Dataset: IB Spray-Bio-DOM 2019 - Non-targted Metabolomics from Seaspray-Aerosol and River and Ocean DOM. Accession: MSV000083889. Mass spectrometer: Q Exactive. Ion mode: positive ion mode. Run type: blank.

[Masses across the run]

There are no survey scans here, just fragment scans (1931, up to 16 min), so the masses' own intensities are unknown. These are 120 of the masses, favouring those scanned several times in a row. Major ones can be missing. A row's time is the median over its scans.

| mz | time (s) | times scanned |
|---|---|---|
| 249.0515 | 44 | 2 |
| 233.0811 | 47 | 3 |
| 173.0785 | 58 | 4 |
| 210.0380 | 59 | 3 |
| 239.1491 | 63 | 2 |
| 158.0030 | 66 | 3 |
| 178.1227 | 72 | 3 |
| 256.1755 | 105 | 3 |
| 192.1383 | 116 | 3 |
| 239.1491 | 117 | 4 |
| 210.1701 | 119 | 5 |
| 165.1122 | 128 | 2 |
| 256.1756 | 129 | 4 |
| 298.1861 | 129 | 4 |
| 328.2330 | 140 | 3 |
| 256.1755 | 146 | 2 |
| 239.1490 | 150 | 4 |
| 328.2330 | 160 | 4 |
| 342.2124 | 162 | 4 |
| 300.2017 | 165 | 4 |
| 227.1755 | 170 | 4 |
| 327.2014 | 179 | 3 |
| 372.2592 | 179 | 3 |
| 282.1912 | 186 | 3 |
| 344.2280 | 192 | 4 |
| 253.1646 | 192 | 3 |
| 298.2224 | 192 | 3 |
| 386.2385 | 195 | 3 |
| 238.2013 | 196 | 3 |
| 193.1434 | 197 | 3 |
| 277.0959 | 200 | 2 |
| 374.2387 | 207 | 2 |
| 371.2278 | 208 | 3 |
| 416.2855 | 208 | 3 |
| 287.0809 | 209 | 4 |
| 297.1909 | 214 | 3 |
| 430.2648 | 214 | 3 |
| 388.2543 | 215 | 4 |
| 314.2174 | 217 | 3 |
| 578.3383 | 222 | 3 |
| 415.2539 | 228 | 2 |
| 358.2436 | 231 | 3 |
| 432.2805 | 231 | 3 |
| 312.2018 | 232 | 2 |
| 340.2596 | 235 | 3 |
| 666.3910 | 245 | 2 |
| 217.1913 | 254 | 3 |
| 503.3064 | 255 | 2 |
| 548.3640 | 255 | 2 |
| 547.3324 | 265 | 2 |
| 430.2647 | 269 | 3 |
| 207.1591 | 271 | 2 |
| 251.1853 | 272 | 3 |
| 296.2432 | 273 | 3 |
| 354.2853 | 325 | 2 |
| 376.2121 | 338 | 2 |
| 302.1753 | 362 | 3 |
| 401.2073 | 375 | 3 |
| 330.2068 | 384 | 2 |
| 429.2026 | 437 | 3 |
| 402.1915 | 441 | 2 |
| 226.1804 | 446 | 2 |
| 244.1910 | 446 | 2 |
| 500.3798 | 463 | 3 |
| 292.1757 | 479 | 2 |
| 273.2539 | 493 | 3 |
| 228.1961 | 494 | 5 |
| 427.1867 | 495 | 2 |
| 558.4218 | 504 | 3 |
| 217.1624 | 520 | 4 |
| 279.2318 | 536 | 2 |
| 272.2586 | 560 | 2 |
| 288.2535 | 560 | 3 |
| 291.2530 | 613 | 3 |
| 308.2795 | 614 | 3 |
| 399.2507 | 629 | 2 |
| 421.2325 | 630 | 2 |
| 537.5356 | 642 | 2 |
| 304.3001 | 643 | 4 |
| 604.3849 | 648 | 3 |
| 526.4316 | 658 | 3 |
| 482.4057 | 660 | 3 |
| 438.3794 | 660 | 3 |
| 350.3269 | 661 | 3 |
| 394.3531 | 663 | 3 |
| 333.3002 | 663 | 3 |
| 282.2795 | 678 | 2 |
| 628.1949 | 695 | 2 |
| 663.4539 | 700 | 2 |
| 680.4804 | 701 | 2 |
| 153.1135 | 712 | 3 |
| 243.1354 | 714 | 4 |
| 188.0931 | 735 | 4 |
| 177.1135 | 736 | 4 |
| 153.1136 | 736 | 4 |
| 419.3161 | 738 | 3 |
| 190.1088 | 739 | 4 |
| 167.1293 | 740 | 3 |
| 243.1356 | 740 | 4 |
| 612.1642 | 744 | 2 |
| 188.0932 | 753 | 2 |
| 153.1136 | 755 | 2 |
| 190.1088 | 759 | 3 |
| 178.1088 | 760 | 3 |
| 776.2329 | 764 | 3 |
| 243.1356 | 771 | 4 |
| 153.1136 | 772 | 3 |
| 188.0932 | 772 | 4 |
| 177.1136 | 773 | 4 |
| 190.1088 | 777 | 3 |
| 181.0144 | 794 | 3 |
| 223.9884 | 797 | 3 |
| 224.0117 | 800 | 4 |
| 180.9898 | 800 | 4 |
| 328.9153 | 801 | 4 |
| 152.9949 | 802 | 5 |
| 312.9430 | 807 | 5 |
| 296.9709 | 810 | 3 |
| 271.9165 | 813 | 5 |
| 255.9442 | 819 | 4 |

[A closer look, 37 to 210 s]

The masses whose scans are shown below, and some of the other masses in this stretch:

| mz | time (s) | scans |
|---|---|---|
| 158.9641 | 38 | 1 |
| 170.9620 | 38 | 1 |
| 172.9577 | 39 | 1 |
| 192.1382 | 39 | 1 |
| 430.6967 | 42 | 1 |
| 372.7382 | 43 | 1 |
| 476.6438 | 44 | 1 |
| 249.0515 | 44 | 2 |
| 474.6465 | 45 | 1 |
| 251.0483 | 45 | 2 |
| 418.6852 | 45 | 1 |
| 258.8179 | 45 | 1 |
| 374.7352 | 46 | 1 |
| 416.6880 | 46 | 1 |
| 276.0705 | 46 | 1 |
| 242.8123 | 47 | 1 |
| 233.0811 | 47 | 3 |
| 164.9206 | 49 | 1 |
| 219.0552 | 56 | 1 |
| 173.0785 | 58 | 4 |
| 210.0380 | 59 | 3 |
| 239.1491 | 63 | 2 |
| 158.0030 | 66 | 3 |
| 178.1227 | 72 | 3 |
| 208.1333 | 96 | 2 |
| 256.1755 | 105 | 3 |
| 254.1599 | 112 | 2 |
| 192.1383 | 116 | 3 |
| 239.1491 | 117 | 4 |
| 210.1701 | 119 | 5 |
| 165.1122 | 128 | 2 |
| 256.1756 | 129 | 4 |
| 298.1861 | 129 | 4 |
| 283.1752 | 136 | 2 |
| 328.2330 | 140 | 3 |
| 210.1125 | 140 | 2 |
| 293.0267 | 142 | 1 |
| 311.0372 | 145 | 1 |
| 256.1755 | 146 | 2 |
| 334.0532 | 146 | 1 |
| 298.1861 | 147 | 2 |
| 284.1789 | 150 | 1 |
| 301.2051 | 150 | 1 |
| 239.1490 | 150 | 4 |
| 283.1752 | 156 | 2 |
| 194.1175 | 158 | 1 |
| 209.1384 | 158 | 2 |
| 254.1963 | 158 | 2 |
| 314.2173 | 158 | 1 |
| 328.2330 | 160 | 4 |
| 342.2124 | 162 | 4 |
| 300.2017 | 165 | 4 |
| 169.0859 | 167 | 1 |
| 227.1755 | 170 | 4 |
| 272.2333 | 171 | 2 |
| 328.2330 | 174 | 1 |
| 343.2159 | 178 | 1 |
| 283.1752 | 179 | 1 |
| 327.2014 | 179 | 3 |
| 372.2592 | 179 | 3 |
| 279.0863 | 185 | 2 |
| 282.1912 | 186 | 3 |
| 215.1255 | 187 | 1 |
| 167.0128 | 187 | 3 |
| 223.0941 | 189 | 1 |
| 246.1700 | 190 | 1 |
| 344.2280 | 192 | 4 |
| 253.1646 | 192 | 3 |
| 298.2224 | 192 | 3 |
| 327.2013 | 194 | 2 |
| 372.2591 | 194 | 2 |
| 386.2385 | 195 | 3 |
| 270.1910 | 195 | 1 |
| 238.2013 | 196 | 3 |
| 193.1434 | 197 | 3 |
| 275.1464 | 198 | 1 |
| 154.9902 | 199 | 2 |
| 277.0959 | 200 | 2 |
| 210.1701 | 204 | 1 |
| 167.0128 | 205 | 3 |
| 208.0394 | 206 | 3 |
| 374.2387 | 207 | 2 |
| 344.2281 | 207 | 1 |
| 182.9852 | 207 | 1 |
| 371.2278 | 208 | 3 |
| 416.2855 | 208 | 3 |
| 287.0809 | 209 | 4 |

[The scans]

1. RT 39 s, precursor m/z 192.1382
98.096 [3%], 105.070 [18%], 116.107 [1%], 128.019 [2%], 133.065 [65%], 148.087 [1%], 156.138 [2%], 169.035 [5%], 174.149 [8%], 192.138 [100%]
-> Ion formula C12H18NO+; adduct and structure open. (p = 1.00).
Peaks: 98.096: C6H12N+ (C6H6O lost) | 105.070: C8H9+ (C4H9NO lost) | 133.065: C9H9O+ (C3H9N lost) | 192.138: C12H18NO+ precursor
Possible structures for C12H18NO [M]+ (probability): (4-acetylphenyl)methyl-trimethylazanium, CC(=O)c1ccc(C[N+](C)(C)C)cc1 (0.46) | trimethyl-(2-oxo-3-phenylpropyl)azanium, C[N+](C)(C)CC(=O)Cc1ccccc1 (0.06) | trimethyl-(2-oxo-1-phenylpropyl)azanium, CC(=O)C(c1ccccc1)[N+](C)(C)C (0.05) | something else (0.43)

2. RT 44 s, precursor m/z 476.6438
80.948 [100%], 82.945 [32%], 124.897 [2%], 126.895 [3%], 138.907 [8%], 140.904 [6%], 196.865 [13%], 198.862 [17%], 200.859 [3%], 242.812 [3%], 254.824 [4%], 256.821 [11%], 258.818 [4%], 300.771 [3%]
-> Reads as inorganic or metal-containing ion. (p = 0.80)

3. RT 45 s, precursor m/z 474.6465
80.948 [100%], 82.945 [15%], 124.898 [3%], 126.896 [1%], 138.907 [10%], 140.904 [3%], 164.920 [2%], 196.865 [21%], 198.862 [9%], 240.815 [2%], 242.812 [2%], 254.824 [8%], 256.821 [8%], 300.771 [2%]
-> Reads as inorganic or metal-containing ion. (p = 0.65)

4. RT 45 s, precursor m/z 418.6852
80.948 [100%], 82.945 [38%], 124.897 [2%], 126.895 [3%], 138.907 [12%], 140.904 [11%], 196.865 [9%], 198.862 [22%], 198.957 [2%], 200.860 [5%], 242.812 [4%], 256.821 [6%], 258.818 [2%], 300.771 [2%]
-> Reads as inorganic or metal-containing ion. (p = 0.80)

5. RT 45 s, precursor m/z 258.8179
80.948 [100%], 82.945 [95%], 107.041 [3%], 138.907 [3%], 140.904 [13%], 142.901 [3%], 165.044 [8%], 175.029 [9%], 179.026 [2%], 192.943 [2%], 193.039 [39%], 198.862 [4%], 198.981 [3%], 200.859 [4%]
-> Reads as inorganic or metal-containing ion. (p = 0.80)

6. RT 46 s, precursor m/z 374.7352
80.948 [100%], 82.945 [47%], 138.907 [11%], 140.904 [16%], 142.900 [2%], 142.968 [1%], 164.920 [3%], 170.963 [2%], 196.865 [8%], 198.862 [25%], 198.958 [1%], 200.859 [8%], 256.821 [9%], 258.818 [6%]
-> Reads as inorganic or metal-containing ion. (p = 0.80)

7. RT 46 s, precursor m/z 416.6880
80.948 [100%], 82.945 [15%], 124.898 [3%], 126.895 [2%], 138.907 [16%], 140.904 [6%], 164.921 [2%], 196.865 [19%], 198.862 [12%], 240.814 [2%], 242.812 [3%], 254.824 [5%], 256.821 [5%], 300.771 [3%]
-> Reads as inorganic or metal-containing ion. (p = 0.80)

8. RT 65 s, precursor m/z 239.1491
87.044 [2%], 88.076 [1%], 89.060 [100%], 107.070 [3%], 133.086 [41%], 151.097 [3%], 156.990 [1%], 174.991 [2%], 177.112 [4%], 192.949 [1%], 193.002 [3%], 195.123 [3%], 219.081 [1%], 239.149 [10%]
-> Ion formula C10H23O6+; adduct and structure open. (p = 1.00). Class: Organooxygen compounds. Possibly formed in the source.
Peaks: 89.060: C4H9O2+ (C6H14O4 lost) | 133.086: C6H13O3+ (C4H10O3 lost) | 177.112: C8H17O4+ (C2H6O2 lost) | 239.149: C10H23O6+ precursor

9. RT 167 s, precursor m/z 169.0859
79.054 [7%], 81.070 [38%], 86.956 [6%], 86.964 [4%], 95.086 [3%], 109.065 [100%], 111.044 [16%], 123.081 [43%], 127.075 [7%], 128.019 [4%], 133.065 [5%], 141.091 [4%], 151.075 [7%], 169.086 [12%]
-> C9H13O3+; most likely C9H12O3 as [M+H]+. No structure assigned. (p = 0.82).
Peaks: 79.054: C6H7+ (C3H6O3 lost) | 81.070: C6H9+ (C3H4O3 lost) | 109.065: C7H9O+ (C2H4O2 lost) | 111.044: C6H7O2+ (C3H6O lost) | 123.081: C8H11O+ (CH2O2 lost) | 127.075: C7H11O2+ (C2H2O lost) | 133.065: C9H9O+ (2 H2O lost) | 141.091: C8H13O2+ (CO lost) | 151.075: C9H11O2+ (H2O lost) | 169.086: C9H13O3+ precursor
Possible structures for C9H12O3 [M+H]+ (probability): 3-methyl-2-(3-oxobutyl)-2H-furan-5-one, CC(=O)CCC1OC(=O)C=C1C (0.14) | 3,5-dimethyl-5-(2-oxopropyl)furan-2-one, CC(=O)CC1(C)C=C(C)C(=O)O1 (0.14) | CC(=O)CCC1=C(C)COC1=O (in silico) (0.05) | something else (0.67)

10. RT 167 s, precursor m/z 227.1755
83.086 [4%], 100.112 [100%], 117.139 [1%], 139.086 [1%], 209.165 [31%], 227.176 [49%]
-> Ion formula C12H23N2O2+; adduct and structure open. (p = 1.00).
Peaks: 83.086: C6H11+ (C6H12N2O2 lost) | 100.112: C6H14N+ (C6H9NO2 lost) | 209.165: C12H21N2O+ (H2O lost) | 227.176: C12H23N2O2+ precursor

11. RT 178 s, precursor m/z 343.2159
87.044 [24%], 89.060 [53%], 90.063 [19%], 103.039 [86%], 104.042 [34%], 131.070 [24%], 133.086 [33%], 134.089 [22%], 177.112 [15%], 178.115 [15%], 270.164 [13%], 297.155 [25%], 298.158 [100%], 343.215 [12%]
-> Best ion formula, uncertain: C14H32NO8+. The selected precursor is its M+1 isotope peak. (p = 0.73)

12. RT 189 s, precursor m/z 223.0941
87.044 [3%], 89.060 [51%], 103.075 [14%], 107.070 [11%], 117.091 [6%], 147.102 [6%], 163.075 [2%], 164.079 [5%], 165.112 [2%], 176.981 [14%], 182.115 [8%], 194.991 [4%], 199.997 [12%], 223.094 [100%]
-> C10H16NaO4+; most likely C10H16O4 as [M+Na]+. No structure assigned. This scan alone may not settle the call. (p = 0.71).
Peaks: 87.044: C4H7O2+ (C6H9NaO2 lost) | 89.060: C4H9O2+ (C6H7NaO2 lost) | 103.075: C5H11O2+ (C5H5NaO2 lost) | 107.070: C4H11O3+ (C6H5NaO lost) | 117.091: C6H13O2+ (C4H3NaO2 lost) | 147.102: C7H15O3+ (C3HNaO lost) | 223.094: C10H16NaO4+ precursor

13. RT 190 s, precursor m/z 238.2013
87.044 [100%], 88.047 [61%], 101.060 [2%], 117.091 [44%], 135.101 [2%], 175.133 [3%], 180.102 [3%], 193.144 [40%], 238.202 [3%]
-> Best ion formula, uncertain: C11H28NO4+. The call may need more than this one scan. (p = 0.66).
Peaks: 87.044: C4H7O2+ | 117.091: C6H13O2+ | 193.144: C9H21O4+ (C2H7N lost) | 238.202: C11H28NO4+ precursor

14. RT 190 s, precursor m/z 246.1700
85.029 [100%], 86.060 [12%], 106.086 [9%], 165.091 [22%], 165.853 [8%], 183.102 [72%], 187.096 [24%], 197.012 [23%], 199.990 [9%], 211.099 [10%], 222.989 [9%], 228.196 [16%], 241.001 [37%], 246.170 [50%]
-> Ion formula C12H24NO4+; adduct and structure open. (p = 0.97).
Peaks: 85.029: C4H5O2+ (C8H19NO2 lost) | 86.060: C4H8NO+ (C8H16O3 lost) | 106.086: C4H12NO2+ (C8H12O2 lost) | 165.091: C10H13O2+ | 183.102: C10H15O3+ | 187.096: C9H15O4+ (C3H9N lost) | 246.170: C12H24NO4+ precursor

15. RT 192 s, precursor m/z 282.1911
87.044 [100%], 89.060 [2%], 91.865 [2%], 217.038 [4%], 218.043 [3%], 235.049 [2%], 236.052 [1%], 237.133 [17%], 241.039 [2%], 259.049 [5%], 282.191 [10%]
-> C12H28NO6+; most likely C12H24O6 as [M+NH4]+. No structure assigned. (p = 0.98). Class: Carboxylic acids and derivatives.
Peaks: 87.044: C4H7O2+ | 237.133: C10H21O6+ (C2H7N lost) | 282.191: C12H28NO6+ precursor
Possible structures for C12H24O6 [M+NH4]+ (probability): 2-[2-[2-(2-ethoxyethoxy)ethoxy]ethoxy]ethyl acetate, CCOCCOCCOCCOCCOC(C)=O (in silico) (0.23) | something else (0.77)

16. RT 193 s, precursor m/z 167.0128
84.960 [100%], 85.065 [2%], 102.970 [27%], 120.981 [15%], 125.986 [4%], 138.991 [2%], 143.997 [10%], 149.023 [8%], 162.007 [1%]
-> Reads as inorganic or metal-containing ion. (p = 0.80)

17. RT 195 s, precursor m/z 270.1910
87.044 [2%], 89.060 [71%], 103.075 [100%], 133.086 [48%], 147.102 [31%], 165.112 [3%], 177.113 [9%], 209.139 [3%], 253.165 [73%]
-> [M+NH4]+ of C11H24O6: 2,5,8,11,14-Pentaoxahexadecan-16-ol, COCCOCCOCCOCCOCCO. (p = 0.95). Class: Organooxygen compounds.
Peaks: 89.060: C4H9O2+ | 103.075: C5H11O2+ from *CCOCCOC | 133.086: C6H13O3+ | 147.102: C7H15O3+ from *CCOCCOCCOC | 177.113: C8H17O4+ | 253.165: C11H25O6+ (NH3 lost)
Possible structures for C11H24O6 [M+NH4]+ (probability): 2,5,8,11,14-Pentaoxahexadecan-16-ol, COCCOCCOCCOCCOCCO (0.95) | something else (0.05)

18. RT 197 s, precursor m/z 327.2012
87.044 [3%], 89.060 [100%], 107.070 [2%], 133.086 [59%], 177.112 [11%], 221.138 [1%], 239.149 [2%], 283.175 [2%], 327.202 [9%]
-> Ion formula C14H31O8+; adduct and structure open. (p = 1.00). Class: Organooxygen compounds.
Peaks: 89.060: C4H9O2+ | 133.086: C6H13O3+ (C8H18O5 lost) | 177.112: C8H17O4+ (C6H14O4 lost) | 327.202: C14H31O8+ precursor

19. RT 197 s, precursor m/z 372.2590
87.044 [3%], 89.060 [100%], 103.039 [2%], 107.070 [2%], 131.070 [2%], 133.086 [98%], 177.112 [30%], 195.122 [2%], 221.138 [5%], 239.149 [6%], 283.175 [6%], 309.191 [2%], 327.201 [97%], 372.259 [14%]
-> C16H38NO8+; most likely C16H34O8 as [M+NH4]+. No structure assigned. (p = 0.96). Class: Organooxygen compounds.
Peaks: 89.060: C4H9O2+ | 133.086: C6H13O3+ | 177.112: C8H17O4+ | 239.149: C10H23O6+ (C6H15NO2 lost) | 283.175: C12H27O7+ (C4H11NO lost) | 327.201: C14H31O8+ (C2H7N lost) | 372.259: C16H38NO8+ precursor
Possible structures for C16H34O8 [M+NH4]+ (probability): CCOCCOCCOCCOCCOCCOCCOCCO (0.20) | something else (0.80)

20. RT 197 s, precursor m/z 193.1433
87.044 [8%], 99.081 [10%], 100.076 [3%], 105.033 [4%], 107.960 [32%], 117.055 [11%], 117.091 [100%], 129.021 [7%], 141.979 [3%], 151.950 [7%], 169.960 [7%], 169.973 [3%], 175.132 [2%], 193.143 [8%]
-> C9H21O4+; most likely C9H20O4 as [M+H]+. No structure assigned. (p = 0.95). Class: Organooxygen compounds.
Peaks: 87.044: C4H7O2+ | 99.081: C6H11O+ | 117.091: C6H13O2+ (C3H8O2 lost) | 193.143: C9H21O4+ precursor

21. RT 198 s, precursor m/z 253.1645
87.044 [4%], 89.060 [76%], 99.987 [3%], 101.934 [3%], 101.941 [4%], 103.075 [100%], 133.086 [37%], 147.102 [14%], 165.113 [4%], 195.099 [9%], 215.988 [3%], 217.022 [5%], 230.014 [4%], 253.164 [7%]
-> Elutes with scan 17, and the two masses fit one molecule, C11H24O6, as [M+NH4]+ there and [M+H]+ here. [M+H]+ of C11H24O6, probably 2,5,8,11,14-Pentaoxahexadecan-16-ol, COCCOCCOCCOCCOCCO. (p = 0.83). Class: Organooxygen compounds.
Peaks: 89.060: C4H9O2+ (C7H16O4 lost) | 103.075: C5H11O2+ from *CCOCCOC | 133.086: C6H13O3+ (C5H12O3 lost) | 147.102: C7H15O3+ from *CCOCCOCCOC | 165.113: C7H17O4+ (C4H8O2 lost) | 253.164: C11H25O6+ precursor
Possible structures for C11H24O6 [M+H]+ (probability): 2,5,8,11,14-Pentaoxahexadecan-16-ol, COCCOCCOCCOCCOCCO (0.83) | something else (0.17)

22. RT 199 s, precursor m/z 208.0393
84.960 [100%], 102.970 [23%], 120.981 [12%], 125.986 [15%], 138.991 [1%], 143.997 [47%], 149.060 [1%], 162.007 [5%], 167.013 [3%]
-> Likely calcium adduct ion: CaC7H10N3O2+. (p = 0.80)

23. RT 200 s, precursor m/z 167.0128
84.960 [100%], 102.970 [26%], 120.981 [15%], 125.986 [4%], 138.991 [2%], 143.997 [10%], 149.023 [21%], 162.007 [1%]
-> Reads as inorganic or metal-containing ion. (p = 0.80)

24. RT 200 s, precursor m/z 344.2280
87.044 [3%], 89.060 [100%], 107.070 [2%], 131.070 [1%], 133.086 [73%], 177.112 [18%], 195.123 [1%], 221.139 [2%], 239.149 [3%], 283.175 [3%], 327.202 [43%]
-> [M+NH4]+ of C14H30O8; best candidate, uncertain: heptaethylene glycol, OCCOCCOCCOCCOCCOCCOCCO. (p = 0.56). Class: Organooxygen compounds.
Peaks: 89.060: C4H9O2+ | 133.086: C6H13O3+ | 177.112: C8H17O4+ | 327.202: C14H31O8+ (NH3 lost)
Possible structures for C14H30O8 [M+NH4]+ (probability): heptaethylene glycol, OCCOCCOCCOCCOCCOCCOCCO (0.56) | something else (0.44)

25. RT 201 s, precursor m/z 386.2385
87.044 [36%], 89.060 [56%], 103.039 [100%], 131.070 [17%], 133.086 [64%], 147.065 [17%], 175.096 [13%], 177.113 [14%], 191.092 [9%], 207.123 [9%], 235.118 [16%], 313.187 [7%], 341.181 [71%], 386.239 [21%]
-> C16H36NO9+; most likely C16H32O9 as [M+NH4]+. No structure assigned. (p = 0.97).
Peaks: 87.044: C4H7O2+ | 89.060: C4H9O2+ | 103.039: C4H7O3+ | 131.070: C6H11O3+ | 133.086: C6H13O3+ | 147.065: C6H11O4+ | 175.096: C8H15O4+ | 177.113: C8H17O4+ | 191.092: C8H15O5+ | 207.123: C9H19O5+ (C7H17NO4 lost) | 341.181: C14H29O9+ (C2H7N lost) | 386.239: C16H36NO9+ precursor
Possible structures for C16H32O9 [M+NH4]+ (probability): CCOC(=O)COCCOCCOCCOCCOCCOCCO (0.14) | something else (0.86)

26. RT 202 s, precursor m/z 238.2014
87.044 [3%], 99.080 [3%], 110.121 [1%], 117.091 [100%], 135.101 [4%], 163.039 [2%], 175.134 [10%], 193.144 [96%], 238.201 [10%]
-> Best ion formula, uncertain: C11H28NO4+. (p = 0.67). Class: Organooxygen compounds.
Peaks: 117.091: C6H13O2+ | 175.134: C9H19O3+ | 193.144: C9H21O4+ (C2H7N lost) | 238.201: C11H28NO4+ precursor
Possible structures for C11H24O4 [M+NH4]+ (probability): 1-[1-(1-ethoxypropan-2-yloxy)propan-2-yloxy]propan-2-ol, CCOCC(C)OCC(C)OCC(C)O (0.13) | 3-[3-(3-ethoxypropoxy)propoxy]propan-1-ol, CCOCCCOCCCOCCCO (0.05) | something else (0.82)

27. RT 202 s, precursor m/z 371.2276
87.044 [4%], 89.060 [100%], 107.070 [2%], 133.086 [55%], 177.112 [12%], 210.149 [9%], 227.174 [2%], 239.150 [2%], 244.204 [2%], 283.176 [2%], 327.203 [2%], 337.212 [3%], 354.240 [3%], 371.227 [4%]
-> [M+H]+ of C16H34O9; best candidate, uncertain: Octaethylene glycol, OCCOCCOCCOCCOCCOCCOCCOCCO. (p = 0.69). Class: Organooxygen compounds.
Peaks: 89.060: C4H9O2+ | 133.086: C6H13O3+ | 177.112: C8H17O4+ (C8H18O5 lost) | 371.227: C16H35O9+ precursor
Possible structures for C16H34O9 [M+H]+ (probability): Octaethylene glycol, OCCOCCOCCOCCOCCOCCOCCOCCO (0.69) | something else (0.31)

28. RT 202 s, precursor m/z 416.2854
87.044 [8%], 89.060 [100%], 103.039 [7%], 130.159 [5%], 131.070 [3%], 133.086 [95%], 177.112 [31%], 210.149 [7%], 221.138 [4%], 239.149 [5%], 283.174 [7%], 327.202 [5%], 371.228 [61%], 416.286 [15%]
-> C18H42NO9+; most likely C18H38O9 as [M+NH4]+. No structure assigned. (p = 0.83). Class: Organooxygen compounds.
Peaks: 87.044: C4H7O2+ | 89.060: C4H9O2+ | 103.039: C4H7O3+ | 133.086: C6H13O3+ | 177.112: C8H17O4+ | 210.149: C12H20NO2+ | 221.138: C10H21O5+ | 239.149: C10H23O6+ (C8H19NO3 lost) | 283.174: C12H27O7+ (C6H15NO2 lost) | 327.202: C14H31O8+ (C4H11NO lost) | 371.228: C16H35O9+ (C2H7N lost) | 416.286: C18H42NO9+ precursor
Possible structures for C18H38O9 [M+NH4]+ (probability): 3,6,9,12,15,18,21,24-octaoxahexacosan-1-ol, CCOCCOCCOCCOCCOCCOCCOCCOCCO (0.41) | something else (0.59)

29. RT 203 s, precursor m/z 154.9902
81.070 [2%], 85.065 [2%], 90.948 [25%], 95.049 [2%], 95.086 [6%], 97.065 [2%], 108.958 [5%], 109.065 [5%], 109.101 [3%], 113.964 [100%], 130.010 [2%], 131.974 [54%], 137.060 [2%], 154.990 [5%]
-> Likely iron adduct ion: FeC4H7N2O+. (p = 0.92)

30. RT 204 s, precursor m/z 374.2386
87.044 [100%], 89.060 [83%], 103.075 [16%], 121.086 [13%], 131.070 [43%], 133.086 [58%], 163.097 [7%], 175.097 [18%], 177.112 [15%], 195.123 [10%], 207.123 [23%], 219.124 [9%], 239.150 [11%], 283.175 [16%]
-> C15H36NO9+; most likely C15H32O9 as [M+NH4]+. No structure assigned. (p = 0.94). Class: Organooxygen compounds.
Peaks: 87.044: C4H7O2+ | 89.060: C4H9O2+ | 103.075: C5H11O2+ | 121.086: C5H13O3+ | 131.070: C6H11O3+ | 133.086: C6H13O3+ | 163.097: C7H15O4+ | 175.097: C8H15O4+ | 177.112: C8H17O4+ | 195.123: C8H19O5+ (C7H17NO4 lost) | 239.150: C10H23O6+ (C5H13NO3 lost) | 283.175: C12H27O7+ (C3H9NO2 lost)
Possible structures for C15H32O9 [M+NH4]+ (probability): OCCOCCOCCOCCOCCOCCOCC(O)CO (0.16) | something else (0.84)

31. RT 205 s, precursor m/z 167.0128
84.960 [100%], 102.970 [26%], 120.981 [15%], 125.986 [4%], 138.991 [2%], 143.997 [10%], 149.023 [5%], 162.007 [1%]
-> Reads as inorganic or metal-containing ion. (p = 0.80)

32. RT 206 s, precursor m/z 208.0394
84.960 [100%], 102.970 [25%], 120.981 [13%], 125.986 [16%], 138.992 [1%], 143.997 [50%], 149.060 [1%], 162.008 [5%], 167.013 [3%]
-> Likely calcium adduct ion: CaC7H10N3O2+. (p = 0.80)

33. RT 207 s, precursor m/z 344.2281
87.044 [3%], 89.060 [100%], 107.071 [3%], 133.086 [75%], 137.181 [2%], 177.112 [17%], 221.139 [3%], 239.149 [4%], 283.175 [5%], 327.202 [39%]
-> [M+NH4]+ of C14H30O8; best candidate, uncertain: heptaethylene glycol, OCCOCCOCCOCCOCCOCCOCCO. (p = 0.56). Class: Organooxygen compounds.
Peaks: 89.060: C4H9O2+ | 133.086: C6H13O3+ | 177.112: C8H17O4+ | 239.149: C10H23O6+ (C4H11NO2 lost) | 283.175: C12H27O7+ (C2H7NO lost) | 327.202: C14H31O8+ (NH3 lost)
Possible structures for C14H30O8 [M+NH4]+ (probability): heptaethylene glycol, OCCOCCOCCOCCOCCOCCOCCO (0.56) | something else (0.44)

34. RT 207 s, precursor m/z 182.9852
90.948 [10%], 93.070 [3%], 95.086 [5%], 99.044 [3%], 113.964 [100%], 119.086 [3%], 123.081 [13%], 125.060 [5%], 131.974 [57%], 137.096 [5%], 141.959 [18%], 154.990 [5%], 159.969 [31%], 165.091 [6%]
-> Reads as inorganic or metal-containing ion. This scan alone may not settle the call. (p = 0.78)

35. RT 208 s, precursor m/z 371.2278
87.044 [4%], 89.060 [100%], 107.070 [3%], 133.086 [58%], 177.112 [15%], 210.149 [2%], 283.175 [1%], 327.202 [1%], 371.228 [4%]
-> Ion formula C16H35O9+; adduct and structure open. (p = 0.99). Class: Organooxygen compounds.
Peaks: 89.060: C4H9O2+ | 133.086: C6H13O3+ | 177.112: C8H17O4+ (C8H18O5 lost) | 371.228: C16H35O9+ precursor

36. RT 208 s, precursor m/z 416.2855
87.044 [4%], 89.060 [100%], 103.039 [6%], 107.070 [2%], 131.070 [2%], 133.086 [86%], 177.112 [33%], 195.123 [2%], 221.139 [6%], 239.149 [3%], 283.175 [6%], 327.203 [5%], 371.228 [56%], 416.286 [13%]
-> C18H42NO9+; most likely C18H38O9 as [M+NH4]+. No structure assigned. (p = 0.84). Class: Organooxygen compounds.
Peaks: 87.044: C4H7O2+ | 89.060: C4H9O2+ | 103.039: C4H7O3+ | 133.086: C6H13O3+ | 177.112: C8H17O4+ | 221.139: C10H21O5+ | 283.175: C12H27O7+ (C6H15NO2 lost) | 327.203: C14H31O8+ (C4H11NO lost) | 371.228: C16H35O9+ (C2H7N lost) | 416.286: C18H42NO9+ precursor
Possible structures for C18H38O9 [M+NH4]+ (probability): 3,6,9,12,15,18,21,24-octaoxahexacosan-1-ol, CCOCCOCCOCCOCCOCCOCCOCCOCCO (0.41) | something else (0.59)

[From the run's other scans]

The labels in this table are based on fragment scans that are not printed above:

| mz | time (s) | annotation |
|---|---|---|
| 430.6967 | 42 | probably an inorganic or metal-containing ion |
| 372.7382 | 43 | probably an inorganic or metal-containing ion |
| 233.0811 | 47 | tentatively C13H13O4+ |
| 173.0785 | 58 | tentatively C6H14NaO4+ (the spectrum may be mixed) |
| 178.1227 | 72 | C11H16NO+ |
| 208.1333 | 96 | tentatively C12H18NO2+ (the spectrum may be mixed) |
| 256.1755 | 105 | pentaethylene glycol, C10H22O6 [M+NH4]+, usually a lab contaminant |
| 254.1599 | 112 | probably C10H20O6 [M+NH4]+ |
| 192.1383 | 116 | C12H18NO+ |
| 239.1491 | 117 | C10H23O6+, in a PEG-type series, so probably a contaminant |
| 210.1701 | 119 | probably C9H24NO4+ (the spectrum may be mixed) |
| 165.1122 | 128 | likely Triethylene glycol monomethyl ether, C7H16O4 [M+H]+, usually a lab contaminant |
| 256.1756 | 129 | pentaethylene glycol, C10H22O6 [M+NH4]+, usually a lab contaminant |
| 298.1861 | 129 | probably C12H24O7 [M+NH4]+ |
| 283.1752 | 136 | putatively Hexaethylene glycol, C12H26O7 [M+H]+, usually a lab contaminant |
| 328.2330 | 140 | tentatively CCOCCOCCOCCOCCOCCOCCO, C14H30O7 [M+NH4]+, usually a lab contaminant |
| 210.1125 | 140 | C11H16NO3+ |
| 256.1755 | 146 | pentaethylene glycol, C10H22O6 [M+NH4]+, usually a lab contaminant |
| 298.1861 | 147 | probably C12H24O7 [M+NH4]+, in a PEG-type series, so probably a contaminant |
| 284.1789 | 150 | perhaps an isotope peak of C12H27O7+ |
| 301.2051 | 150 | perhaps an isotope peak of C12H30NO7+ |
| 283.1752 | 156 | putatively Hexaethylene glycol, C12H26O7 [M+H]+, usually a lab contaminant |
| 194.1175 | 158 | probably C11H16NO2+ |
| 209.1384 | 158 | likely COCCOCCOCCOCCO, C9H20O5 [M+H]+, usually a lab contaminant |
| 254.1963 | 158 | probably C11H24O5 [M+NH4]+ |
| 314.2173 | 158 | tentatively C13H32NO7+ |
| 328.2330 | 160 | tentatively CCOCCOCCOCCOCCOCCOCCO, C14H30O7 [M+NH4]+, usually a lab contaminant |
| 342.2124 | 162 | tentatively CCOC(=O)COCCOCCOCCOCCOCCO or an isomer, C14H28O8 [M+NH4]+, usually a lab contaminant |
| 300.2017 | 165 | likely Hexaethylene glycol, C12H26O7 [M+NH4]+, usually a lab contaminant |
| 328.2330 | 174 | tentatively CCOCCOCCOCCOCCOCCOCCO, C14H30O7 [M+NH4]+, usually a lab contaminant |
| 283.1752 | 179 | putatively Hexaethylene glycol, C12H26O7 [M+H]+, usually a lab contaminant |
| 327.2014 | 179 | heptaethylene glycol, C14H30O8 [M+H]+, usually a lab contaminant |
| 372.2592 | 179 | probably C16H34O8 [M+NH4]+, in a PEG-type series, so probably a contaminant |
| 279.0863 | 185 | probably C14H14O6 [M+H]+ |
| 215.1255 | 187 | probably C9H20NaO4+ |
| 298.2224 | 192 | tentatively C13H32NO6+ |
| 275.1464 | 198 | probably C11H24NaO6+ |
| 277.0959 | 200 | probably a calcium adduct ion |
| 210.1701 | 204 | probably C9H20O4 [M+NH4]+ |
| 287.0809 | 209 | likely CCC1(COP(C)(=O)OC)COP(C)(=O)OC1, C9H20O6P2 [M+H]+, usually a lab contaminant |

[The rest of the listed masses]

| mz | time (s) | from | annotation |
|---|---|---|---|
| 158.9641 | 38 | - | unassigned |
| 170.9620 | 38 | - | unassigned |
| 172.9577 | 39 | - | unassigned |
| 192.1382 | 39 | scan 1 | C12H18NO+ |
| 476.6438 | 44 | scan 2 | probably an inorganic or metal-containing ion |
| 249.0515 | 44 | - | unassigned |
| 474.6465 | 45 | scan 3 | probably an inorganic or metal-containing ion |
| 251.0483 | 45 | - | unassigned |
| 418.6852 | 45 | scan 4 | probably an inorganic or metal-containing ion |
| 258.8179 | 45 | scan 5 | probably an inorganic or metal-containing ion |
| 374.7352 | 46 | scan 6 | probably an inorganic or metal-containing ion |
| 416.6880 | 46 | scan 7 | probably an inorganic or metal-containing ion |
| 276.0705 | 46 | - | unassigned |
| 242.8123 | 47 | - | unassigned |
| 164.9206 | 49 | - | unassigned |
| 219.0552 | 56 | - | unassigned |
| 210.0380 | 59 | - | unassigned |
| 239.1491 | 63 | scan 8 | C10H23O6+ |
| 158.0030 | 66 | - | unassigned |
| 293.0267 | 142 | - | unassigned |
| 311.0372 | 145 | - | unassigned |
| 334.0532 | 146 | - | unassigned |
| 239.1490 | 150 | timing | probably [M+H]+ of the molecule that gives 256.1755 (pentaethylene glycol), usually a lab contaminant |
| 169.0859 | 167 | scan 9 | probably C9H12O3 [M+H]+ |
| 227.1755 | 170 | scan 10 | C12H23N2O2+ |
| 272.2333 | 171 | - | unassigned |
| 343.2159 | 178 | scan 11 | perhaps an isotope peak of C14H32NO8+ |
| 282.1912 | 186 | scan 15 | probably C12H24O6 [M+NH4]+ |
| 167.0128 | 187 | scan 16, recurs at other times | probably an inorganic or metal-containing ion (perhaps background, or a peak's tail) |
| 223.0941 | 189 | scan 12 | probably C10H16O4 [M+Na]+ |
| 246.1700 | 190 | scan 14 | C12H24NO4+ |
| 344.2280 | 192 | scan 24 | tentatively heptaethylene glycol, C14H30O8 [M+NH4]+, usually a lab contaminant |
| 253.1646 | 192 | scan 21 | likely 2,5,8,11,14-Pentaoxahexadecan-16-ol, C11H24O6 [M+H]+, usually a lab contaminant |
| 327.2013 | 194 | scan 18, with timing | probably [M+H]+ of the molecule that gives 344.2280 (tentatively heptaethylene glycol), usually a lab contaminant |
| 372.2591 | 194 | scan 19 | probably C16H34O8 [M+NH4]+, in a PEG-type series, so probably a contaminant |
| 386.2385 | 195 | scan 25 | probably C16H32O9 [M+NH4]+, in a PEG-type series, so probably a contaminant |
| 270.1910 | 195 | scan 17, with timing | probably [M+NH4]+ of the molecule that gives 253.1646 (likely 2,5,8,11,14-Pentaoxahexadecan-16-ol), usually a lab contaminant |
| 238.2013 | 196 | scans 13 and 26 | tentatively C11H28NO4+ |
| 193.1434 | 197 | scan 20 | probably C9H20O4 [M+H]+ |
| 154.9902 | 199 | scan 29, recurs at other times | probably an iron adduct ion (perhaps background, or a peak's tail) |
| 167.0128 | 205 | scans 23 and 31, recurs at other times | probably an inorganic or metal-containing ion (perhaps background, or a peak's tail) |
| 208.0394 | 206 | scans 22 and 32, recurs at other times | probably a calcium adduct ion (perhaps background, or a peak's tail) |
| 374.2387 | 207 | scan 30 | probably C15H32O9 [M+NH4]+, in a PEG-type series, so probably a contaminant |
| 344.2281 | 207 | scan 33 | tentatively heptaethylene glycol, C14H30O8 [M+NH4]+, usually a lab contaminant |
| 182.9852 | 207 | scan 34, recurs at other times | probably an inorganic or metal-containing ion (perhaps background, or a peak's tail) |
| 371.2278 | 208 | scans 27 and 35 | tentatively Octaethylene glycol, C16H34O9 [M+H]+, usually a lab contaminant |
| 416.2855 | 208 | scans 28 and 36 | probably C18H38O9 [M+NH4]+, in a PEG-type series, so probably a contaminant |

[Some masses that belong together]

- At 146 s, 2 masses probably come from one molecule, pentaethylene glycol (C10H22O6), usually a lab contaminant: 256.1755 [M+NH4]+ and 239.1490 [M+H]+.
- At 192 s, 2 masses probably come from one molecule, tentatively heptaethylene glycol (C14H30O8), usually a lab contaminant: 344.2280 [M+NH4]+ and 327.2013 [M+H]+.
- At 192 s, 2 masses probably come from one molecule, likely 2,5,8,11,14-Pentaoxahexadecan-16-ol (C11H24O6), usually a lab contaminant: 253.1646 [M+H]+ and 270.1910 [M+NH4]+.